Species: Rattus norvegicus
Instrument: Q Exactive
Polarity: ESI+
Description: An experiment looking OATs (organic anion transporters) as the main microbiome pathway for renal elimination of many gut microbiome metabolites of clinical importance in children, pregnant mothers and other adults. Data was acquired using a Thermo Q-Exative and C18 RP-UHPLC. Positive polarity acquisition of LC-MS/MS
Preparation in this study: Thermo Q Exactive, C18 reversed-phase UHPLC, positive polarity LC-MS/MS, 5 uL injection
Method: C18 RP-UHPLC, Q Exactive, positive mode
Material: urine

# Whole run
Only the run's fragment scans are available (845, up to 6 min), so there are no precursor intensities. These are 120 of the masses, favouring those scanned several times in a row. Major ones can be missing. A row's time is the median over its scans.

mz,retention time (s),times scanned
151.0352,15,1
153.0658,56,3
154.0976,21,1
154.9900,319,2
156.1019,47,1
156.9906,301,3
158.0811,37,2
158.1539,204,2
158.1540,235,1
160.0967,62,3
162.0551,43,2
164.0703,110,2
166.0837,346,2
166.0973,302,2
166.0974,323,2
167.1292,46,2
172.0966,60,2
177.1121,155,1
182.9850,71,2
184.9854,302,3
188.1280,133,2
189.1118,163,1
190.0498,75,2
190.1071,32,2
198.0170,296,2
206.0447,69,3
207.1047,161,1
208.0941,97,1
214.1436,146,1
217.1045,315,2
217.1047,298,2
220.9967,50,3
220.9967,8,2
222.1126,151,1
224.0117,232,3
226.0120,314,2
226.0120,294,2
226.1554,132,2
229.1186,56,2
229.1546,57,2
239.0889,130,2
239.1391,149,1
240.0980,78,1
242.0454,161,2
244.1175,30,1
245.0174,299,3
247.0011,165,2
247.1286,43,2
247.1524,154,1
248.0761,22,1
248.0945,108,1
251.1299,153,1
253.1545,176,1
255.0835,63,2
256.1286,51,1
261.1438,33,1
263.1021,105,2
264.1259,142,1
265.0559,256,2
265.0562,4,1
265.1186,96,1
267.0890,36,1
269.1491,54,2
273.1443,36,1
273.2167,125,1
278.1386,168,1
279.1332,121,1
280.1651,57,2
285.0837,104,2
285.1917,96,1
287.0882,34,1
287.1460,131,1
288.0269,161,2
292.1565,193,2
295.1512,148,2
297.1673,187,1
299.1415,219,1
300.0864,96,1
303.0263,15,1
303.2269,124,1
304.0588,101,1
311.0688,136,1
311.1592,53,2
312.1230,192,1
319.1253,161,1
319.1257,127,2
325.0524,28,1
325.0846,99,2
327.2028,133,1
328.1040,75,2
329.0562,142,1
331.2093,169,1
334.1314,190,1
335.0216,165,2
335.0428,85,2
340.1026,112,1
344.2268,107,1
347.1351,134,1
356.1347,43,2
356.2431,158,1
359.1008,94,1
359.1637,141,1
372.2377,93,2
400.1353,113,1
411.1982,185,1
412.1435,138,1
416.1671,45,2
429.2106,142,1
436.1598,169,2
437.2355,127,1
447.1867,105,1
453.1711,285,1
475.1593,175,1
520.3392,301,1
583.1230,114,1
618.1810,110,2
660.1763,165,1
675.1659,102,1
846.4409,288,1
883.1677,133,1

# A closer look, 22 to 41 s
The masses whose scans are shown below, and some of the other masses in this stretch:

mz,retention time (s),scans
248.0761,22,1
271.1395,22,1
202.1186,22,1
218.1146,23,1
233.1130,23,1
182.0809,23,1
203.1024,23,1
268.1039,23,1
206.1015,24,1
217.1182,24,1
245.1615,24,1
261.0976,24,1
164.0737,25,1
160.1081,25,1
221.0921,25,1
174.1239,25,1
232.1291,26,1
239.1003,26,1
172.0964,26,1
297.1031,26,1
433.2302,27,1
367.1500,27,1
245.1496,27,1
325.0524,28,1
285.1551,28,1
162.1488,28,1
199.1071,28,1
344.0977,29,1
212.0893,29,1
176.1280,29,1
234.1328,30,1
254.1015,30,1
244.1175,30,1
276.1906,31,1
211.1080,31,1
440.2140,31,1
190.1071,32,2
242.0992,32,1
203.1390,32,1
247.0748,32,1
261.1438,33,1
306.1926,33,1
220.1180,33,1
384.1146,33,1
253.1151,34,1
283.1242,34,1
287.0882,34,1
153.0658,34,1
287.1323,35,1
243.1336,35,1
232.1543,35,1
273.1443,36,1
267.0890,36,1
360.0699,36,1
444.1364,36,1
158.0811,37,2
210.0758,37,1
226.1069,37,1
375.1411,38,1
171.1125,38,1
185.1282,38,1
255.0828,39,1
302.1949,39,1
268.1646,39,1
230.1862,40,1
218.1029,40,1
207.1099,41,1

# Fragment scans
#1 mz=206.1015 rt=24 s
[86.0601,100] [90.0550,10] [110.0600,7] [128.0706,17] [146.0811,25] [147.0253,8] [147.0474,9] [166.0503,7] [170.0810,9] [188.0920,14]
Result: Likely formula C8H15NO5 ([M+H]+, ion C8H16NO5+).
Peak formulas, by exact mass:
188.0920 = C8H14NO4+ loss of H2O
170.0810 = C8H12NO3+ loss of 2 H2O
146.0811 = C6H12NO3+ loss of C2H4O2
128.0706 = C6H10NO2+ loss of C2H6O3
110.0600 = C6H8NO+
90.0550 = C3H8NO2+ loss of C5H8O3
86.0601 = C4H8NO+ loss of C4H8O4

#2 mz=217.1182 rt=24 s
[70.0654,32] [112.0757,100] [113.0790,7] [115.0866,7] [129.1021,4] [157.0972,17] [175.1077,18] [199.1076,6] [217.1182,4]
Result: 2,5-Bis(acetylamino)pentanoic acid, C9H16N2O4, [M+H]+, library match (level 2). SMILES CC(=O)NCCCC(NC(C)=O)C(=O)O.
Peak formulas, by exact mass:
217.1182 = C9H17N2O4+ precursor
199.1076 = C9H15N2O3+ loss of H2O
175.1077 = C7H15N2O3+ loss of C2H2O
157.0972 = C7H13N2O2+ loss of C2H4O2
129.1021 = C6H13N2O+ loss of C3H4O3
115.0866 = C5H11N2O+ loss of C4H6O3
112.0757 = C6H10NO+ loss of C3H7NO3
70.0654 = C4H8N+ loss of C5H9NO4

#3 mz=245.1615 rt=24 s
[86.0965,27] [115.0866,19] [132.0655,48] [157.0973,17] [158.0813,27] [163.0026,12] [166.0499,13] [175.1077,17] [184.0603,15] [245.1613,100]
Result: Best ion formula, uncertain: C10H21N4O3+. This spectrum alone may not be enough to confirm it.
Peak formulas, by exact mass:
245.1613 = C10H21N4O3+ precursor
175.1077 = C7H15N2O3+ loss of C3H6N2
158.0813 = C7H12NO3+ loss of C3H9N3
157.0973 = C7H13N2O2+ loss of C3H8N2O
132.0655 = C5H10NO3+ loss of C5H11N3
115.0866 = C5H11N2O+ loss of C5H10N2O2
86.0965 = C5H12N+ loss of C5H9N3O3

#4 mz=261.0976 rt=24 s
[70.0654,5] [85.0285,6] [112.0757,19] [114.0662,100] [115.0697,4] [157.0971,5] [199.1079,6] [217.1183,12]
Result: Best ion formula, uncertain: C12H13N4O3+.
Peak formulas, by exact mass:
114.0662 = C4H8N3O+ loss of C8H5NO2
112.0757 = C6H10NO+ loss of C6H3N3O2
85.0285 = C4H5O2+ loss of C8H8N4O
70.0654 = C4H8N+ loss of C8H5N3O3

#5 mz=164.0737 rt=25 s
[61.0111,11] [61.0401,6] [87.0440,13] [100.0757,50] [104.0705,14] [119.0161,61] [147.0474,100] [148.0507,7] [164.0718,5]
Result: The ion is C6H14NO2S+.
Peak formulas, by exact mass:
147.0474 = C6H11O2S+ loss of NH3
119.0161 = C4H7O2S+ loss of C2H7N
104.0705 = C4H10NO2+ loss of C2H4S
100.0757 = C5H10NO+ loss of CH4OS
87.0440 = C4H7O2+ loss of C2H7NS
61.0111 = C2H5S+ loss of C4H9NO2

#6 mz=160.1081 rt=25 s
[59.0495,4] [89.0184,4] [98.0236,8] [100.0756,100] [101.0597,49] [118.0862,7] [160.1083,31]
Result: Likely formula C6H13N3O2 ([M+H]+, ion C6H14N3O2+).
Peak formulas, by exact mass:
160.1083 = C6H14N3O2+ precursor
118.0862 = C5H12NO2+ loss of CH2N2
101.0597 = C5H9O2+ loss of CH5N3
100.0756 = C5H10NO+ loss of CH4N2O
59.0495 = C3H7O+ loss of C3H7N3O
Chance of each structure for C6H13N3O2 [M+H]+:
50% delta-guanidinovaleric acid, N=C(N)NCCCCC(=O)O
50% not listed

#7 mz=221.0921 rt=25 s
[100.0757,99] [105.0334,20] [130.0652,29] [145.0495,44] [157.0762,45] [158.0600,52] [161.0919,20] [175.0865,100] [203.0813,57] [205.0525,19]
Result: Likely formula C11H12N2O3 ([M+H]+, ion C11H13N2O3+).
Peak formulas, by exact mass:
203.0813 = C11H11N2O2+ loss of H2O
175.0865 = C10H11N2O+ loss of CH2O2
158.0600 = C10H8NO+ loss of CH5NO2
157.0762 = C10H9N2+ loss of CH2O2 + H2O
130.0652 = C9H8N+ loss of C2H5NO3
105.0334 = C7H5O+ loss of C4H8N2O2
100.0757 = C5H10NO+ loss of C6H3NO2
Chance of each structure for C11H12N2O3 [M+H]+:
22% Oxindolylalanine, NC(CC1C(=O)Nc2ccccc21)C(=O)O
5% O=CC1CC2(O)c3ccccc3NC2(O)N1
73% not listed

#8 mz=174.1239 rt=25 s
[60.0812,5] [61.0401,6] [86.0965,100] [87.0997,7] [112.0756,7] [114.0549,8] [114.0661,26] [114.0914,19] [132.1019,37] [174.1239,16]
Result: Likely formula C7H15N3O2 ([M+H]+, ion C7H16N3O2+). Likely class: Carboxylic acids and derivatives.
Peak formulas, by exact mass:
174.1239 = C7H16N3O2+ precursor
132.1019 = C6H14NO2+ loss of CH2N2
114.0914 = C6H12NO+ loss of CH4N2O
114.0661 = C4H8N3O+ loss of C3H8O
114.0549 = C5H8NO2+ loss of C2H8N2
112.0756 = C6H10NO+ loss of CH6N2O
86.0965 = C5H12N+ loss of C2H4N2O2
60.0812 = C3H10N+ loss of C4H6N2O2
Chance of each structure for C7H15N3O2 [M+H]+:
15% N-amidino-leucine, CC(C)CC(NC(=N)N)C(=O)O
6% N-amidino-isoleucine, CCC(C)C(NC(=N)N)C(=O)O
5% CN=C(NC)NCCCC(=O)O (in silico)
4% CC(C)C(C(=O)O)N(C)C(=N)N (in silico)
70% not listed

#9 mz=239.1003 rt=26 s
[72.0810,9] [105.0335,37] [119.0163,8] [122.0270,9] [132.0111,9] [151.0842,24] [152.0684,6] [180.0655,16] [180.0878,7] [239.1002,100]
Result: Comes out with scan 2, and together they fit one molecule, C9H16N2O4, as [M+H]+ there and [M+Na]+ here. Likely 2,5-Bis(acetylamino)pentanoic acid, CC(=O)NCCCC(NC(C)=O)C(=O)O (C9H16N2O4, [M+Na]+). Another ion of the same compound would help confirm this.
Peak formulas, by exact mass:
239.1002 = C9H16N2NaO4+ precursor
180.0655 = C9H10NO3+
152.0684 = C6H11NNaO2+ loss of C3H5NO2
151.0842 = C6H12N2NaO+ loss of C3H4O3
105.0335 = C7H5O+
72.0810 = C4H10N+ loss of C5H6NNaO4

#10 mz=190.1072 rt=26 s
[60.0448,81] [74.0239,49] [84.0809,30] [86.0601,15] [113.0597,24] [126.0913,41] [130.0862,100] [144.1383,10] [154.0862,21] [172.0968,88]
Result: The ion is C8H16NO4+. Likely class: Carboxylic acids and derivatives.
Peak formulas, by exact mass:
172.0968 = C8H14NO3+ loss of H2O
154.0862 = C8H12NO2+ loss of 2 H2O
130.0862 = C6H12NO2+ loss of C2H4O2
126.0913 = C7H12NO+ loss of CH2O2 + H2O
113.0597 = C6H9O2+ loss of C2H7NO2
86.0601 = C4H8NO+ loss of C4H8O3
84.0809 = C5H10N+ loss of C3H6O4
74.0239 = C2H4NO2+ loss of C6H12O2
60.0448 = C2H6NO+ loss of C6H10O3

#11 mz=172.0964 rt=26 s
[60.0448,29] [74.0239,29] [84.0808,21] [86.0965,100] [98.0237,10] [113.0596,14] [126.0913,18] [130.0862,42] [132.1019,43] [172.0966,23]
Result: The ion is C8H14NO3+. Likely class: Carboxylic acids and derivatives.
Peak formulas, by exact mass:
172.0966 = C8H14NO3+ precursor
130.0862 = C6H12NO2+ loss of C2H2O
126.0913 = C7H12NO+ loss of CH2O2
113.0596 = C6H9O2+ loss of C2H5NO
98.0237 = C4H4NO2+ loss of C4H10O
86.0965 = C5H12N+ loss of C3H2O3
84.0808 = C5H10N+ loss of C3H4O3
74.0239 = C2H4NO2+ loss of C6H10O
60.0448 = C2H6NO+ loss of C6H8O2

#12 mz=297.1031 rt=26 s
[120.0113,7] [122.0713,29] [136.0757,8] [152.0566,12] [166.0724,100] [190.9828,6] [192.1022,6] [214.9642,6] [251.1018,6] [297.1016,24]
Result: Small ions: 136.0757 C8H10NO+, 122.0713 C6H8N3+.

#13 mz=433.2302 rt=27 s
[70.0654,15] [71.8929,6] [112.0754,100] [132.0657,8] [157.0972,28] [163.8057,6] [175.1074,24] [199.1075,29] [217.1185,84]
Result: Comes out with scan 2, and together they fit one molecule, C9H16N2O4, as [M+H]+ there and [2M+H]+ here. From this scan alone: Possibly a dimer of the ion at 217.1185. Small ions: 157.0972 C7H13N2O2+, 132.0657 C5H10NO3+, 112.0754 C6H10NO+, 70.0654 C4H8N+. Ranked ion formulas (unconfirmed): C21H34N2NaO6+, score 0.11.

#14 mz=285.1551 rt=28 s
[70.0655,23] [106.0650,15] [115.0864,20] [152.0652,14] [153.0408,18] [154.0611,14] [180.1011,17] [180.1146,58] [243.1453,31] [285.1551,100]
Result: Best ion formula, uncertain: C12H21N4O4+.
Peak formulas, by exact mass:
285.1551 = C12H21N4O4+ precursor
243.1453 = C10H19N4O3+ loss of C2H2O
180.1011 = C10H14NO2+ loss of C2H7N3O2
154.0611 = C6H8N3O2+ loss of C6H13NO2
153.0408 = C5H5N4O2+ loss of C7H16O2
115.0864 = C5H11N2O+ loss of C7H10N2O3
106.0650 = C7H8N+ loss of C5H13N3O4
70.0655 = C4H8N+

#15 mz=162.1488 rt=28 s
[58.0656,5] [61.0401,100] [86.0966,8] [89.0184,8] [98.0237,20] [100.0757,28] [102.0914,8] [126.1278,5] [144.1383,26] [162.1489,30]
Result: Best ion formula, uncertain: C8H20NO2+. Some main peaks are unassigned, so the spectrum may be mixed.

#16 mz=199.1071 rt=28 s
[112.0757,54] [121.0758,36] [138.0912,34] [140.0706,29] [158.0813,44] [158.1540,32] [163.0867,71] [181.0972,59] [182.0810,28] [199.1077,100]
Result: The ion is C9H15N2O3+.
Peak formulas, by exact mass:
199.1077 = C9H15N2O3+ precursor
182.0810 = C9H12NO3+ loss of NH3
181.0972 = C9H13N2O2+ loss of H2O
163.0867 = C9H11N2O+ loss of 2 H2O
158.0813 = C7H12NO3+ loss of C2H3N
140.0706 = C7H10NO2+ loss of C2H5NO
138.0912 = C8H12NO+ loss of CH3NO2
121.0758 = C7H9N2+ loss of C2H6O3
112.0757 = C6H10NO+ loss of C3H5NO2

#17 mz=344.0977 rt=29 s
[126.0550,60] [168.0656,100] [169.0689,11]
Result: Likely formula C14H17NO9 ([M+H]+, ion C14H18NO9+).
Peak formulas, by exact mass:
168.0656 = C8H10NO3+ loss of C6H8O6
126.0550 = C6H8NO2+

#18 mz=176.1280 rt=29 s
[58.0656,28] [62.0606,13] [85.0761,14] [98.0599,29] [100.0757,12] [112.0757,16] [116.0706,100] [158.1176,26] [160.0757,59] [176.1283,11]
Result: Likely formula C8H17NO3 ([M+H]+, ion C8H18NO3+).
Peak formulas, by exact mass:
176.1283 = C8H18NO3+ precursor
158.1176 = C8H16NO2+ loss of H2O
116.0706 = C5H10NO2+ loss of C3H8O
112.0757 = C6H10NO+
100.0757 = C5H10NO+ loss of C3H8O2
98.0599 = C5H8NO+
62.0606 = C2H8NO+ loss of C6H10O2
58.0656 = C3H8N+ loss of C5H10O3
Chance of each structure for C8H17NO3 [M+H]+:
39% Desosamine, CC(O)CC(C(O)C=O)N(C)C
61% not listed

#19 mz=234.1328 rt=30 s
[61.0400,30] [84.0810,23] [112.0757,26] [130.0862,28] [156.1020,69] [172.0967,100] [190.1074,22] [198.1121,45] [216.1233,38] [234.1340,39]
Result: Likely formula C10H19NO5 ([M+H]+, ion C10H20NO5+).
Peak formulas, by exact mass:
234.1340 = C10H20NO5+ precursor
216.1233 = C10H18NO4+ loss of H2O
198.1121 = C10H16NO3+ loss of 2 H2O
190.1074 = C8H16NO4+ loss of C2H4O
172.0967 = C8H14NO3+ loss of C2H6O2
156.1020 = C8H14NO2+ loss of C2H6O3
130.0862 = C6H12NO2+ loss of C4H8O3
112.0757 = C6H10NO+ loss of C4H10O4
84.0810 = C5H10N+ loss of C5H10O5

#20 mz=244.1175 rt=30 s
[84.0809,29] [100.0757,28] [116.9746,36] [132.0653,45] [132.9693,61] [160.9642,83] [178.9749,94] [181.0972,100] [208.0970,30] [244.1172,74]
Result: The ion is C11H18NO5+. Another ion of the same compound would help confirm this. Some main peaks are unassigned, so the spectrum may be mixed.

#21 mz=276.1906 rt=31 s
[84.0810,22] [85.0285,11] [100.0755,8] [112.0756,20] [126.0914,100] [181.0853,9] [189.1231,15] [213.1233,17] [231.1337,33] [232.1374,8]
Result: The ion is C12H26N3O4+. Likely class: Carboxylic acids and derivatives.
Peak formulas, by exact mass:
231.1337 = C10H19N2O4+ loss of C2H7N
213.1233 = C10H17N2O3+
189.1231 = C8H17N2O3+ loss of C4H9NO
126.0914 = C7H12NO+ loss of C5H14N2O3
112.0756 = C6H10NO+ loss of C6H16N2O3
100.0755 = C5H10NO+ loss of C7H16N2O3
85.0285 = C4H5O2+ loss of C8H21N3O2
84.0810 = C5H10N+ loss of C7H16N2O4

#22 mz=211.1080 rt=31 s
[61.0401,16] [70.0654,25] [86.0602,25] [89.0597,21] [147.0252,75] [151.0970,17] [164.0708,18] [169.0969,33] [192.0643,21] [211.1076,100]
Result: Best ion formula, uncertain: C10H15N2O3+. This spectrum alone may not be enough to confirm it.

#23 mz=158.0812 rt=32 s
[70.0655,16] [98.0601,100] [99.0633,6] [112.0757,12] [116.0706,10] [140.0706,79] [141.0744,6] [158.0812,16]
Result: The ion is C7H12NO3+. A better scan would help confirm this.
Peak formulas, by exact mass:
158.0812 = C7H12NO3+ precursor
140.0706 = C7H10NO2+ loss of H2O
116.0706 = C5H10NO2+ loss of C2H2O
112.0757 = C6H10NO+ loss of CH2O2
98.0601 = C5H8NO+ loss of C2H4O2
70.0655 = C4H8N+ loss of C3H4O3

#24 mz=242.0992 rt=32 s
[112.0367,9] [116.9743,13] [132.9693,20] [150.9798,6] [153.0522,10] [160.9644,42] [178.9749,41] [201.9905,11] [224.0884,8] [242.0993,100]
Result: The ion is C9H17NNaO5+. A better scan would help confirm this. Some main peaks are unassigned, so the spectrum may be mixed.

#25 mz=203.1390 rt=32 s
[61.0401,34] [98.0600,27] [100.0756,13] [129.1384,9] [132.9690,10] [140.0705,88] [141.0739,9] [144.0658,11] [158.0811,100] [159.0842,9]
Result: Likely formula C9H15NO3 ([M+NH4]+, ion C9H19N2O3+).
Peak formulas, by exact mass:
158.0811 = C7H12NO3+ loss of C2H7N
144.0658 = C6H10NO3+ loss of C3H9N
140.0705 = C7H10NO2+
129.1384 = C7H17N2+ loss of C2H2O3
100.0756 = C5H10NO+ loss of C4H9NO2
98.0600 = C5H8NO+ loss of C4H11NO2

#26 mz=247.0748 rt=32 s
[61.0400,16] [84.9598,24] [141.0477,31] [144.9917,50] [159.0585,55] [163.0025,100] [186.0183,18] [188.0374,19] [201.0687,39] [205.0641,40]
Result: Likely formula C9H14N2O4S ([M+H]+, ion C9H15N2O4S+).
Peak formulas, by exact mass:
205.0641 = C7H13N2O3S+ loss of C2H2O
201.0687 = C8H13N2O2S+ loss of CH2O2
188.0374 = C7H10NO3S+ loss of C2H5NO
159.0585 = C6H11N2OS+ loss of C3H4O3
141.0477 = C6H9N2S+ loss of C3H6O4

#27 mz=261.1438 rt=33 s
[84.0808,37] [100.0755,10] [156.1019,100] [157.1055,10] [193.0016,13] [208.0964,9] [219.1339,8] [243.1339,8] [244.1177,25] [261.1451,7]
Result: The ion is C11H21N2O5+.
Peak formulas, by exact mass:
261.1451 = C11H21N2O5+ precursor
244.1177 = C11H18NO5+ loss of NH3
243.1339 = C11H19N2O4+ loss of H2O
219.1339 = C9H19N2O4+ loss of C2H2O
208.0964 = C11H14NO3+ loss of 2 H2O + NH3
156.1019 = C8H14NO2+ loss of C3H7NO3
100.0755 = C5H10NO+ loss of C6H11NO4
84.0808 = C5H10N+ loss of C6H11NO5

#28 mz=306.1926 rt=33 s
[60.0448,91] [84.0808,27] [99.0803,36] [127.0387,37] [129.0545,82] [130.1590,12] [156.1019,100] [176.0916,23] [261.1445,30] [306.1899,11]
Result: Small ions: 156.1019 C8H14NO2+, 130.1590 C8H20N+, 129.0545 C6H9O3+, 99.0803 C6H11O+, 84.0808 C5H10N+, 60.0448 C2H6NO+.

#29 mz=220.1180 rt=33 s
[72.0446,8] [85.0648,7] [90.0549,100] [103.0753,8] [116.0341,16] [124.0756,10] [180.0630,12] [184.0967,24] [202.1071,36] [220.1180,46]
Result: [M+H]+, C9H17NO5, C(CC(=O)O)NC(=O)C(O)C(C)(C)CO, pantothenic acid [level 2].
Peak formulas, by exact mass:
220.1180 = C9H18NO5+ precursor
202.1071 = C9H16NO4+ loss of H2O
184.0967 = C9H14NO3+ loss of 2 H2O
124.0756 = C7H10NO+
116.0341 = C4H6NO3+ loss of C5H12O2
103.0753 = C5H11O2+ loss of C4H7NO3
90.0549 = C3H8NO2+ loss of C6H10O3
85.0648 = C5H9O+ loss of C4H9NO4
72.0446 = C3H6NO+ loss of C6H12O4

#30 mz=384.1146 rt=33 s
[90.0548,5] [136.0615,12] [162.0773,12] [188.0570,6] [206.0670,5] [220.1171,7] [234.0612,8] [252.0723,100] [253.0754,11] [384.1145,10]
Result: C14H17N5O8, seen as [M+H]+. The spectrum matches S-N6-succinyladenosine, O=C(O)CC(Nc1ncnc2c1ncn2C1OC(CO)C(O)C1O)C(=O)O (MSI level 2).
Peak formulas, by exact mass:
384.1145 = C14H18N5O8+ precursor
252.0723 = C9H10N5O4+ loss of C5H8O4
206.0670 = C8H8N5O2+ loss of C6H10O6
188.0570 = C8H6N5O+ loss of C6H12O7
162.0773 = C7H8N5+
136.0615 = C5H6N5+ protonated adenine

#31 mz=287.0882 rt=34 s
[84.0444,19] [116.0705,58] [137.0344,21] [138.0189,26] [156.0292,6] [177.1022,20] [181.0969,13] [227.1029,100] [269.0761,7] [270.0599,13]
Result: Ranked ion formulas (unconfirmed): C11H15N2O7+, score 0.70. Top candidate: [M+H]+ of C11H14N2O7. Assuming C11H15N2O7+: assigned product ions: 270.0599 C11H12NO7+, 269.0761 C11H13N2O6+, 181.0969 C9H13N2O2+, 156.0292 C6H6NO4+, 138.0189 C6H4NO3+, 137.0344 C6H5N2O2+, 116.0705 C5H10NO2+, 84.0444 C4H6NO+.

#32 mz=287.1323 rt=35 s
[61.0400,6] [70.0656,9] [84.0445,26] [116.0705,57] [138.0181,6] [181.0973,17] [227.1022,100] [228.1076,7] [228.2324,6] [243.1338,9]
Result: Small ions: 116.0705 C5H10NO2+, 84.0445 C4H6NO+, 70.0656 C4H8N+.

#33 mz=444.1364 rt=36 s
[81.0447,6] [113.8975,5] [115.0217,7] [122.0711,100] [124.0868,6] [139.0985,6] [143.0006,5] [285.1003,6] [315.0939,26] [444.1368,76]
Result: Neutral losses: C5H7NO3 to 315.0939. Small ions: 124.0868 C6H10N3+, 122.0711 C6H8N3+, 81.0447 C4H5N2+.

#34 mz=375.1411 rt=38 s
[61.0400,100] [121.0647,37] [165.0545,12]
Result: Small ions: 121.0647 C8H9O+.

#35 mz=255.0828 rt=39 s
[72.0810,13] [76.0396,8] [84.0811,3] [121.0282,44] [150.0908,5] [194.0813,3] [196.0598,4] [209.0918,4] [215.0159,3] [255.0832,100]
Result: Likely formula C10H16O6 ([M+Na]+, ion C10H16NaO6+). Another ion of the same compound would help confirm this.
Peak formulas, by exact mass:
255.0832 = C10H16NaO6+ precursor
121.0282 = C7H5O2+

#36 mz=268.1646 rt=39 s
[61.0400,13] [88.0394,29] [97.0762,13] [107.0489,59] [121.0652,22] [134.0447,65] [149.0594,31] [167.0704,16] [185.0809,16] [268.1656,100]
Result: Small ions: 121.0652 C8H9O+, 107.0489 C7H7O+, 97.0762 C5H9N2+, 88.0394 C3H6NO2+.

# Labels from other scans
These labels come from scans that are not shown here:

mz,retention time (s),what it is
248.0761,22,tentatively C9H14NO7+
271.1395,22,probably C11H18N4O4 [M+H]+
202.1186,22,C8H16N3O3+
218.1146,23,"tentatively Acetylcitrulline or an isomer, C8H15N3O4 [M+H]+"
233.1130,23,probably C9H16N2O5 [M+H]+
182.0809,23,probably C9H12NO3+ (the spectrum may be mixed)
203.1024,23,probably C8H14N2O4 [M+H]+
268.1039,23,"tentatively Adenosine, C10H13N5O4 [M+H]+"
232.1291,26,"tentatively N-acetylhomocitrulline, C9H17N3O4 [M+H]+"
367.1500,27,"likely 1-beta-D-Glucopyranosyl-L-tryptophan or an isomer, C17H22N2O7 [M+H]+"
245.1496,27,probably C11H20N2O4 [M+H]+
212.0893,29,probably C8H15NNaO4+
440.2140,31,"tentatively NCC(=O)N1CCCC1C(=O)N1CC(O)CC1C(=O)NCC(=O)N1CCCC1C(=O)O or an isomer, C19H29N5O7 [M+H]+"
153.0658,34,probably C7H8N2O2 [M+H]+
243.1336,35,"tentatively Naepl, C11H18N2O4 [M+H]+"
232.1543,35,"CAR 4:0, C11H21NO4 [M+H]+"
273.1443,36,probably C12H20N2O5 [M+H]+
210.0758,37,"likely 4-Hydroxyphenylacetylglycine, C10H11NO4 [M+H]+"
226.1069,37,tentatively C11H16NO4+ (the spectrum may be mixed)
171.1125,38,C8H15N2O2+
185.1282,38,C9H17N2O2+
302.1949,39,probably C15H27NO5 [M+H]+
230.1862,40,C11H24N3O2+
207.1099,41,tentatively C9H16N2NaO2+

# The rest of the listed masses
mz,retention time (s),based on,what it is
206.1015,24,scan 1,probably C8H15NO5 [M+H]+
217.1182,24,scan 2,"putatively 2,5-Bis(acetylamino)pentanoic acid, C9H16N2O4 [M+H]+"
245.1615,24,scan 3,tentatively C10H21N4O3+
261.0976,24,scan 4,tentatively C12H13N4O3+
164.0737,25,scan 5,C6H14NO2S+
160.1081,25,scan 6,probably C6H13N3O2 [M+H]+
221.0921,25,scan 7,probably C11H12N2O3 [M+H]+
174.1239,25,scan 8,probably C7H15N3O2 [M+H]+
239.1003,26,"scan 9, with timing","probably [M+Na]+ of the molecule that gives 217.1182 (putatively 2,5-Bis(acetylamino)pentanoic acid)"
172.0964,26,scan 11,C8H14NO3+
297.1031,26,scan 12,unlabelled
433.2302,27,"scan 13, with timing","probably [2M+H]+ of the molecule that gives 217.1182 (putatively 2,5-Bis(acetylamino)pentanoic acid)"
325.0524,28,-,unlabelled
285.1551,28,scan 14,tentatively C12H21N4O4+
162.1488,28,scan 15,tentatively C8H20NO2+ (the spectrum may be mixed)
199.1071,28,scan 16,C9H15N2O3+
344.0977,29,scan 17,probably C14H17NO9 [M+H]+
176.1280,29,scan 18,probably C8H17NO3 [M+H]+
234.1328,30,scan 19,probably C10H19NO5 [M+H]+
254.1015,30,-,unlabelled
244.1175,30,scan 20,probably C11H18NO5+ (the spectrum may be mixed)
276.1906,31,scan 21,C12H26N3O4+
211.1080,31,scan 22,tentatively C10H15N2O3+
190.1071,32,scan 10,C8H16NO4+
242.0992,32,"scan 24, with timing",probably [M+Na]+ of the molecule that gives 220.1180 (putatively pantothenic acid)
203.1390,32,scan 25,probably C9H15NO3 [M+NH4]+
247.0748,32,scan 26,probably C9H14N2O4S [M+H]+
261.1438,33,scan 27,C11H21N2O5+
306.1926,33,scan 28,unlabelled
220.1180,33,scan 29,"putatively pantothenic acid, C9H17NO5 [M+H]+"
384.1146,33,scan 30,"putatively S-N6-succinyladenosine, C14H17N5O8 [M+H]+"
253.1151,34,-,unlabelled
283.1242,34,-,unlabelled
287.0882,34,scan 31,unlabelled
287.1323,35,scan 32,unlabelled
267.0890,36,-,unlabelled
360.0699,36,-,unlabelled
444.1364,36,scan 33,unlabelled
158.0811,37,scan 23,probably C7H12NO3+
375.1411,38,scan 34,unlabelled
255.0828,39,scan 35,probably C10H16O6 [M+Na]+
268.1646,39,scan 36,unlabelled
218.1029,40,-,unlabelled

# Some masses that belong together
- At 24 s, 3 masses probably come from one molecule, putatively 2,5-Bis(acetylamino)pentanoic acid (C9H16N2O4): 217.1182 [M+H]+, 239.1003 [M+Na]+ and 433.2302 [2M+H]+.
- At 33 s, 2 masses probably come from one molecule, putatively pantothenic acid (C9H17NO5): 220.1180 [M+H]+ and 242.0992 [M+Na]+.